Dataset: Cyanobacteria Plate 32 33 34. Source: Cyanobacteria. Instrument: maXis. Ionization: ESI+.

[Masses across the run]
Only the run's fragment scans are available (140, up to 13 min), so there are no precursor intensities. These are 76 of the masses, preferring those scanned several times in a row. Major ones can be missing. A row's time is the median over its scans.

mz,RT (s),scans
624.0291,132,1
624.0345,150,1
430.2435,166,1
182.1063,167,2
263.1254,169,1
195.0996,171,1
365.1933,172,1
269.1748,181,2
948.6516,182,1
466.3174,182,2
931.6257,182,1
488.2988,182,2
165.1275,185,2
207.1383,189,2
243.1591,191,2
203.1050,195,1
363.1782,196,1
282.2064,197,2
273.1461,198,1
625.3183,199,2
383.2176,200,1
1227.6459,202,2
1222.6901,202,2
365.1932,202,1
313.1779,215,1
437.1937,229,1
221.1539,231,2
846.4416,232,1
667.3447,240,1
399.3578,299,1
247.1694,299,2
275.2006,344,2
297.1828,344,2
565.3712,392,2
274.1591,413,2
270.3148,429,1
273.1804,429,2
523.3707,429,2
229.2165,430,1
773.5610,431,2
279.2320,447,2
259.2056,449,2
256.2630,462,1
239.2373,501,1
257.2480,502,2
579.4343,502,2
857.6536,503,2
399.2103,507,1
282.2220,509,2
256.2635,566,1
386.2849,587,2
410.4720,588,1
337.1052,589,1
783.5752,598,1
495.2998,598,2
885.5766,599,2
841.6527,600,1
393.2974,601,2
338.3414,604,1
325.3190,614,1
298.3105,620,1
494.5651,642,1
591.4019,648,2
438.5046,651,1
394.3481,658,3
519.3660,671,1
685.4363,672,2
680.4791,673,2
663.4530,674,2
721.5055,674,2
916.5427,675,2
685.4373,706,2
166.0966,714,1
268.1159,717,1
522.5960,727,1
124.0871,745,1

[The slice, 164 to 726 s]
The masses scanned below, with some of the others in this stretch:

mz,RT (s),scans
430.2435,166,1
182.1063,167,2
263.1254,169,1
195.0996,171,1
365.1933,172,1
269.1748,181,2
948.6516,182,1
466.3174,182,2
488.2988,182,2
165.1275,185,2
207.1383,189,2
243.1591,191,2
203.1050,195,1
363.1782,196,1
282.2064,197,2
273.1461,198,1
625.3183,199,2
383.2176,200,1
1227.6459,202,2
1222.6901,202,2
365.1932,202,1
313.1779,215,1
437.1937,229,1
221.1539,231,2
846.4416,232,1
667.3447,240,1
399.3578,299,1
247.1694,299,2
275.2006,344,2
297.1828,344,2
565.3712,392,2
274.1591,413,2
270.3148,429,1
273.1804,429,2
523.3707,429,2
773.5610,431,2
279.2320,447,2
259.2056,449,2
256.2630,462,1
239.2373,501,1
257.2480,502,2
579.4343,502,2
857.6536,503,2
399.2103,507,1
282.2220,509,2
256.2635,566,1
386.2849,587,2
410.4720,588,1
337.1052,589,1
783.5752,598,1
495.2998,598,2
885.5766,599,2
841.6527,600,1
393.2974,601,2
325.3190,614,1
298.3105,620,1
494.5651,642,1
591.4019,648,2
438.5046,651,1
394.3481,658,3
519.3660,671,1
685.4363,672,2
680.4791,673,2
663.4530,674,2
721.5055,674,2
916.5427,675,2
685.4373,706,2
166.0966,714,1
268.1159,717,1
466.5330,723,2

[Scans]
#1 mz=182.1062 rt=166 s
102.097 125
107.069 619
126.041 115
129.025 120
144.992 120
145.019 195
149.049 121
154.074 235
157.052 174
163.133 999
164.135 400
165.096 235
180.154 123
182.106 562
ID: Mass differences fit C2H4 to 154.074.

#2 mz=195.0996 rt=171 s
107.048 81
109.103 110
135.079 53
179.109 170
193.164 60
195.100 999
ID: The ion is C9H16NaO3+. This ion alone may not settle the call.

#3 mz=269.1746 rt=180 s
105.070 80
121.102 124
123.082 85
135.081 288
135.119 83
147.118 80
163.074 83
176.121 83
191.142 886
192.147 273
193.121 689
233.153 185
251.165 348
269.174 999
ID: The ion is C15H25O4+. A better scan would help confirm this.
Peak assignments: 269.174 = C15H25O4+ (precursor); 251.165 = C15H23O3+; 233.153 = C15H21O2+; 191.142 = C13H19O+; 135.081 = C9H11O+; 105.070 = C8H9+

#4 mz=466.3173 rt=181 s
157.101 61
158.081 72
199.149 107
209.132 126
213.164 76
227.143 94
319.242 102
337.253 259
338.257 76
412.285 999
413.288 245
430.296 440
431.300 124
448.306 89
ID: Level 2: glycocholic acid | C26H43NO6 | [M+H]+ | CC(CCC(=O)NCC(=O)O)C1CCC2C3C(O)CC4CC(O)CCC4(C)C3CC(O)C12C. Compound class: Lipids and lipid-like molecules > Steroids and steroid derivatives.
Peak assignments: 448.306 = C26H42NO5+; 430.296 = C26H40NO4+; 412.285 = C26H38NO3+; 337.253 = C24H33O+; 319.242 = C24H31+; 227.143 = C16H19O+; 213.164 = C16H21+; 209.132 = C16H17+; 199.149 = C15H19+; 158.081 = C7H12NO3+; 157.101 = C12H13+

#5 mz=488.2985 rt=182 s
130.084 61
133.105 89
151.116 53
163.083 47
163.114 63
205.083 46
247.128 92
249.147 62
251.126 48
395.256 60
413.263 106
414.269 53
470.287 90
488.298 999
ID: Comes out with scan 4, and together they fit one molecule, C26H43NO6, as [M+H]+ there and [M+Na]+ here. The ion is then C26H43NNaO6+.

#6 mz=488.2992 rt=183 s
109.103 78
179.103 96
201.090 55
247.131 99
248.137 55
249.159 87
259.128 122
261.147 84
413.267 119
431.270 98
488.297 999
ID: Elutes with scan 4, and the two masses fit one molecule, C26H43NO6, as [M+H]+ there and [M+Na]+ here. The ion is then C26H43NNaO6+.
Peak assignments: 488.297 = C26H43NNaO6+ (precursor); 247.131 = C13H20NaO3+; 179.103 = C9H16NaO2+

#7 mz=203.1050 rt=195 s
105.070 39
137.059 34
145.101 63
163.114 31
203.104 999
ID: Tentative composition C11H16NaO2+. A better scan would help confirm this.
Ranked candidates for C11H16O2 [M+Na]+: 0.26 Dihydroactinidiolide, CC1(C)CCCC2(C)OC(=O)C=C12; 0.04 C=C1C(=O)OC2CCCCCCC12; 0.70 none of these
Peak assignments: 203.104 = C11H16NaO2+ (precursor); 145.101 = C11H13+; 137.059 = C8H9O2+; 105.070 = C8H9+

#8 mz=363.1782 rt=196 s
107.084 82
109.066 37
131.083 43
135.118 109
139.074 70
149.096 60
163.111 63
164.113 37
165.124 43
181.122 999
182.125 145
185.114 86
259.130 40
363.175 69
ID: Tentative composition C20H27O6+.
Peak assignments: 181.122 = C11H17O2+; 163.111 = C11H15O+; 149.096 = C10H13O+; 139.074 = C8H11O2+; 107.084 = C8H11+

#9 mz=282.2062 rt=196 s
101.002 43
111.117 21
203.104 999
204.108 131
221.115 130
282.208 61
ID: The ion is C16H28NO3+. A better scan would help confirm this. Some main peaks are unassigned, so the spectrum may be mixed.

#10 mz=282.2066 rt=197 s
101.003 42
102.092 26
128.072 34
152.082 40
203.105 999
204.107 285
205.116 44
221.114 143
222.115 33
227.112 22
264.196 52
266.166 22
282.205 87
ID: The ion is C16H28NO3+. A better scan would help confirm this. Some main peaks are unassigned, so the spectrum may be mixed.

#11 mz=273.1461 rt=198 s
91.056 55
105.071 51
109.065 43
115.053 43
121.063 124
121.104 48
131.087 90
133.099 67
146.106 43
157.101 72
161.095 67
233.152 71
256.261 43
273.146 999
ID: Tentative composition C15H22NaO3+.
Peak assignments: 273.146 = C15H22NaO3+ (precursor); 157.101 = C12H13+; 121.063 = C6H10NaO+; 109.065 = C7H9O+

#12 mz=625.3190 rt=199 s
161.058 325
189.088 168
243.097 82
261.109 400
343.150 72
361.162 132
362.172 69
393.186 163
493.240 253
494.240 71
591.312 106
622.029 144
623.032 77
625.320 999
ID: Unassigned.

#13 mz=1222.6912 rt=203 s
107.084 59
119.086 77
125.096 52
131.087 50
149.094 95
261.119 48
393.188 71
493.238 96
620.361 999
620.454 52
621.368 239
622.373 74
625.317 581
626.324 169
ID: Small ions: 125.096 C8H13O+, 119.086 C9H11+.

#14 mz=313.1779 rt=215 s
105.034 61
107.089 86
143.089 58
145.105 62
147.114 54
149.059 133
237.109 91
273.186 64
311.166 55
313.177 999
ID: Tentative composition C18H26NaO3+. A better scan would help confirm this.

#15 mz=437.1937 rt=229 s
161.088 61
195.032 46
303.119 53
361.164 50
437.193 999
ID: Tentative composition C24H30NaO6+. A better scan would help confirm this.

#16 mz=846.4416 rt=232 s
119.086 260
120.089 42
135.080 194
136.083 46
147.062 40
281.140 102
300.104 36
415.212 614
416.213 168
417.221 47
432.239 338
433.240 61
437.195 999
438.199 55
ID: Tentative composition C48H64NO12+. This ion alone may not settle the call.
Peak assignments: 437.195 = C26H29O6+; 432.239 = C24H34NO6+; 417.221 = C31H29O+; 415.212 = C24H31O6+; 281.140 = C15H21O5+; 135.080 = C9H11O+; 119.086 = C9H11+

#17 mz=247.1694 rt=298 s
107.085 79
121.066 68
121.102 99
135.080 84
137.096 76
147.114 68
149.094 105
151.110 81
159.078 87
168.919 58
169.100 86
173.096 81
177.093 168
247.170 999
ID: Tentative composition C16H23O2+.

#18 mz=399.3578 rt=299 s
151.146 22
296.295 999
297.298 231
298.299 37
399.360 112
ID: [M+H]+ of C23H46N2O3; probably pendecamaine, CCCCCCCCCCCCCCCC(=O)NCCC[N+](C)(C)CC(=O)[O-] or a near isomer. Likely class: Carboxylic acids and derivatives.
Peak assignments: 399.360 = C23H47N2O3+ (precursor); 296.295 = C19H38NO+

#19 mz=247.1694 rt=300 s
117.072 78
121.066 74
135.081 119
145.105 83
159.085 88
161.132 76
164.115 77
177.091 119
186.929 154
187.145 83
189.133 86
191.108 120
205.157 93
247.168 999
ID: Tentative composition C16H23O2+.

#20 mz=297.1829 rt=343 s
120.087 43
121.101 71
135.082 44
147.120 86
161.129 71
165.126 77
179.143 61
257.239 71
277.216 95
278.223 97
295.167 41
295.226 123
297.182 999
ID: The ion is C18H26NaO2+. This ion alone may not settle the call.

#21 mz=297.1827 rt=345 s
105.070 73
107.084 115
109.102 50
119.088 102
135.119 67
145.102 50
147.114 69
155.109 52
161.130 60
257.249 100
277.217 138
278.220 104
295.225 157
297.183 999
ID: Tentative composition C18H26NaO2+.

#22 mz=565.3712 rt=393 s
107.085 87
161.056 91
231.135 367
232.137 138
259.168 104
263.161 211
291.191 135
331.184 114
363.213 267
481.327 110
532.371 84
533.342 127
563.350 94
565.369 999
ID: Mass differences fit CH4O to 533.342. Small ions: 107.085 C8H11+.

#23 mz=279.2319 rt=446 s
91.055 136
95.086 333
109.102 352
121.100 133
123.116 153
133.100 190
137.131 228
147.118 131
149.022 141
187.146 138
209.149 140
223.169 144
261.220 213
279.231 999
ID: The ion is C18H31O2+. A better scan would help confirm this.

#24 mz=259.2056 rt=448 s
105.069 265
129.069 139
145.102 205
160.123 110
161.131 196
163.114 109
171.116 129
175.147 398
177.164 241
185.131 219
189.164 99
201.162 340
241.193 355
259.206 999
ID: The ion is C18H27O+.

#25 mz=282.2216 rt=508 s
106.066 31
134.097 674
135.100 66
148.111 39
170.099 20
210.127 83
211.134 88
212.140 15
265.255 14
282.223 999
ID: [M+H]+ of C20H27N; best candidate, uncertain: N-phenyl-4-(2,4,4-trimethylpentan-2-yl)aniline, CC(C)(C)CC(C)(C)c1ccc(Nc2ccccc2)cc1. Likely class: Benzene and substituted derivatives.
Ranked candidates for C20H27N [M+H]+: 0.57 N-phenyl-4-(2,4,4-trimethylpentan-2-yl)aniline, CC(C)(C)CC(C)(C)c1ccc(Nc2ccccc2)cc1; 0.10 DBDPA, CC(C)(C)c1ccc(Nc2ccc(C(C)(C)C)cc2)cc1; 0.06 4-(2-methylheptan-2-yl)-N-phenylaniline, CCCCCC(C)(C)c1ccc(Nc2ccccc2)cc1; 0.27 none of these
Peak assignments: 282.223 = C20H28N+ (precursor); 211.134 = C15H17N+•; 210.127 = C15H16N+; 148.111 = C10H14N+; 134.097 = C9H12N+; 106.066 = C7H8N+

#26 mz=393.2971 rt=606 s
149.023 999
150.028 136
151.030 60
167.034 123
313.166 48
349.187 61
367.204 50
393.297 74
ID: Likely formula C22H42O4 ([M+Na]+, ion C22H42NaO4+).

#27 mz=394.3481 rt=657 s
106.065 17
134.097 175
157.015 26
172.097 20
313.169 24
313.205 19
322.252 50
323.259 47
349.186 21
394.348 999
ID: [M+H]+ of C28H43N; best candidate, uncertain: DODPA, CC(C)(C)CC(C)(C)c1ccc(Nc2ccc(C(C)(C)CC(C)(C)C)cc2)cc1. Likely class: Benzene and substituted derivatives.
Ranked candidates for C28H43N [M+H]+: 0.67 DODPA, CC(C)(C)CC(C)(C)c1ccc(Nc2ccc(C(C)(C)CC(C)(C)C)cc2)cc1; 0.12 CCCCCC(C)(C)c1ccc(Nc2ccc(C(C)(C)CCCCC)cc2)cc1; 0.04 CCC(C)(C)C(C)(C)c1ccc(Nc2ccc(C(C)(C)C(C)(C)CC)cc2)cc1; 0.17 none of these
Peak assignments: 394.348 = C28H44N+ (precursor); 323.259 = C23H33N+•; 322.252 = C23H32N+; 134.097 = C9H12N+; 106.065 = C7H8N+

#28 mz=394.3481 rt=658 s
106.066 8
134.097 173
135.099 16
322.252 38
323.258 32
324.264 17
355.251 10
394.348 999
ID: Likely DODPA, CC(C)(C)CC(C)(C)c1ccc(Nc2ccc(C(C)(C)CC(C)(C)C)cc2)cc1 (C28H43N, [M+H]+). Likely class: Benzene and substituted derivatives.
Ranked candidates for C28H43N [M+H]+: 0.71 DODPA, CC(C)(C)CC(C)(C)c1ccc(Nc2ccc(C(C)(C)CC(C)(C)C)cc2)cc1; 0.12 CCCCCC(C)(C)c1ccc(Nc2ccc(C(C)(C)CCCCC)cc2)cc1; 0.04 CCC(C)(C)C(C)(C)c1ccc(Nc2ccc(C(C)(C)C(C)(C)CC)cc2)cc1; 0.13 none of these
Peak assignments: 394.348 = C28H44N+ (precursor); 322.252 = C23H32N+; 134.097 = C9H12N+; 106.066 = C7H8N+

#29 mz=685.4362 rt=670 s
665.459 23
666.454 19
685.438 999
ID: Tentative composition C42H63NaO4P+. This ion alone may not settle the call.

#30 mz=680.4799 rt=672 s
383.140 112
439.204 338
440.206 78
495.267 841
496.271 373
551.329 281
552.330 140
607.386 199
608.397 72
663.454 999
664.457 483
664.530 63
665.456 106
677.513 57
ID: Likely Tris(2,4-di-tert-butylphenyl)phosphate, CC(C)(C)c1ccc(OP(=O)(Oc2ccc(C(C)(C)C)cc2C(C)(C)C)Oc2ccc(C(C)(C)C)cc2C(C)(C)C)c(C(C)(C)C)c1 (C42H63O4P, [M+NH4]+). Likely class: Organic phosphoric acids and derivatives.
Ranked candidates for C42H63O4P [M+NH4]+: 0.78 Tris(2,4-di-tert-butylphenyl)phosphate, CC(C)(C)c1ccc(OP(=O)(Oc2ccc(C(C)(C)C)cc2C(C)(C)C)Oc2ccc(C(C)(C)C)cc2C(C)(C)C)c(C(C)(C)C)c1; 0.22 none of these
Peak assignments: 663.454 = C42H64O4P+; 551.329 = C34H48O4P+; 495.267 = C30H40O4P+; 439.204 = C26H32O4P+; 383.140 = C22H24O4P+

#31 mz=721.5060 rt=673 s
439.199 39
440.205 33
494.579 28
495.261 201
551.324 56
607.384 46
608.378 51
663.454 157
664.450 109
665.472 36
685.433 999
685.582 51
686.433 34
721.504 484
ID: Tentative composition C44H70N2O4P+. This ion alone may not settle the call. Some main peaks are unassigned, so the spectrum may be mixed.

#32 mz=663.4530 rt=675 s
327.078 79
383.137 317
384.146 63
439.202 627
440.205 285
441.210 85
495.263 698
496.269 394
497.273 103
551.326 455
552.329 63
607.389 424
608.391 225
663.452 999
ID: Comes out with scan 30, and the two masses fit one molecule, C42H63O4P, as [M+NH4]+ there and [M+H]+ here. Putatively Tris(2,4-di-tert-butylphenyl)phosphate (C42H63O4P, [M+H]+): CC(C)(C)c1ccc(OP(=O)(Oc2ccc(C(C)(C)C)cc2C(C)(C)C)Oc2ccc(C(C)(C)C)cc2C(C)(C)C)c(C(C)(C)C)c1 Isomers are not excluded. Compound class: Organic acids and derivatives / Organic phosphoric acids and derivatives.
Peak assignments: 663.452 = C42H64O4P+ (precursor); 607.389 = C38H56O4P+; 551.326 = C34H48O4P+; 495.263 = C30H40O4P+; 439.202 = C26H32O4P+

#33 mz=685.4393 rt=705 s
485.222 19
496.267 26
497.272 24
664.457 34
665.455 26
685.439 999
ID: Tentative composition C42H63NaO4P+. This ion alone may not settle the call.

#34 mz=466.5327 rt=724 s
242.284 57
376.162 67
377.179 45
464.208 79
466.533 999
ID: Tentative composition C32H68N+. A better scan would help confirm this.

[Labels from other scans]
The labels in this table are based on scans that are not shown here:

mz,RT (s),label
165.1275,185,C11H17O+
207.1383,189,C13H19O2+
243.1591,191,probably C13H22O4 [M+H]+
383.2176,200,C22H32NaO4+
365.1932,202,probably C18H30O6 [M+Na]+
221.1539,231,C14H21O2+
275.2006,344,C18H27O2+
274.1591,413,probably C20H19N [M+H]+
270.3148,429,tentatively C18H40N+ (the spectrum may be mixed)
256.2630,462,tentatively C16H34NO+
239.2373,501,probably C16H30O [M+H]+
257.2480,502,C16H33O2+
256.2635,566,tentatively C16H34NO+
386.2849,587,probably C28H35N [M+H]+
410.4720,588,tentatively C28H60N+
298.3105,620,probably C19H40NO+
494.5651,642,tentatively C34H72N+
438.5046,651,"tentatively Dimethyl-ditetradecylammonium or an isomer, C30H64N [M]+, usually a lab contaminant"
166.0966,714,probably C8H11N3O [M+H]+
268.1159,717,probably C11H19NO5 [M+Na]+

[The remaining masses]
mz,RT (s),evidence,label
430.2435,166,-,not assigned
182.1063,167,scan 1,not assigned
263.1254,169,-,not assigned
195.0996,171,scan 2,probably C9H16NaO3+
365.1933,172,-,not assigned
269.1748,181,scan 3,probably C15H25O4+
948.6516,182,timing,probably [2M+NH4]+ of the molecule that gives 466.3174 (putatively glycocholic acid)
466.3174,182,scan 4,"putatively glycocholic acid, C26H43NO6 [M+H]+"
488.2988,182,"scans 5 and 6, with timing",probably [M+Na]+ of the molecule that gives 466.3174 (putatively glycocholic acid)
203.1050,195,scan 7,tentatively C11H16NaO2+
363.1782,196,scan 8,tentatively C20H27O6+
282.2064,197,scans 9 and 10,probably C16H28NO3+ (the spectrum may be mixed)
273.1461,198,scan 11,tentatively C15H22NaO3+
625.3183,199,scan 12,not assigned
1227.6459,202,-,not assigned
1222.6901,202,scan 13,not assigned
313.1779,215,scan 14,tentatively C18H26NaO3+
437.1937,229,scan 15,tentatively C24H30NaO6+
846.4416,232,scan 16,tentatively C48H64NO12+
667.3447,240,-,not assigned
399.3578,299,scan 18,"likely pendecamaine or an isomer, C23H46N2O3 [M+H]+, usually a lab contaminant"
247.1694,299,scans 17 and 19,tentatively C16H23O2+
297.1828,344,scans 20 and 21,probably C18H26NaO2+
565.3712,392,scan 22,not assigned
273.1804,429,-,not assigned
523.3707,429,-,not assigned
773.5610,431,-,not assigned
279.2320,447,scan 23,probably C18H31O2+
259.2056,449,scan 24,probably C18H27O+
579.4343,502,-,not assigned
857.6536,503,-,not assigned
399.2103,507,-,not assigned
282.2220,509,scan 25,"tentatively N-phenyl-4-(2,4,4-trimethylpentan-2-yl)aniline, C20H27N [M+H]+, usually a lab contaminant"
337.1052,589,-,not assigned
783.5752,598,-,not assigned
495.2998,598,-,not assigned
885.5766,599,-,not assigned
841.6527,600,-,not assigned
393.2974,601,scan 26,probably C22H42O4 [M+Na]+
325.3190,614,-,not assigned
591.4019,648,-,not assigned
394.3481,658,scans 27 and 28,"likely DODPA, C28H43N [M+H]+, usually a lab contaminant"
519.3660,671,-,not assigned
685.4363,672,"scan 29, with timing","probably [M+Na]+ of the molecule that gives 663.4530 (putatively Tris(2,4-di-tert-butylphenyl)phosphate), usually a lab contaminant"
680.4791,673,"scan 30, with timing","probably [M+NH4]+ of the molecule that gives 663.4530 (putatively Tris(2,4-di-tert-butylphenyl)phosphate), usually a lab contaminant"
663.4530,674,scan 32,"putatively Tris(2,4-di-tert-butylphenyl)phosphate, C42H63O4P [M+H]+, usually a lab contaminant"
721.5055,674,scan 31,tentatively C44H70N2O4P+ (the spectrum may be mixed)
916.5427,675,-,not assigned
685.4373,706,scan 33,tentatively C42H63NaO4P+
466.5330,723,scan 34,tentatively C32H68N+

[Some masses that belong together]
- At 182 s, 3 masses probably come from one molecule, putatively glycocholic acid (C26H43NO6): 466.3174 [M+H]+, 488.2988 [M+Na]+ and 948.6516 [2M+NH4]+.
- At 674 s, 3 masses probably come from one molecule, putatively Tris(2,4-di-tert-butylphenyl)phosphate (C42H63O4P), usually a lab contaminant: 663.4530 [M+H]+, 685.4363 [M+Na]+ and 680.4791 [M+NH4]+.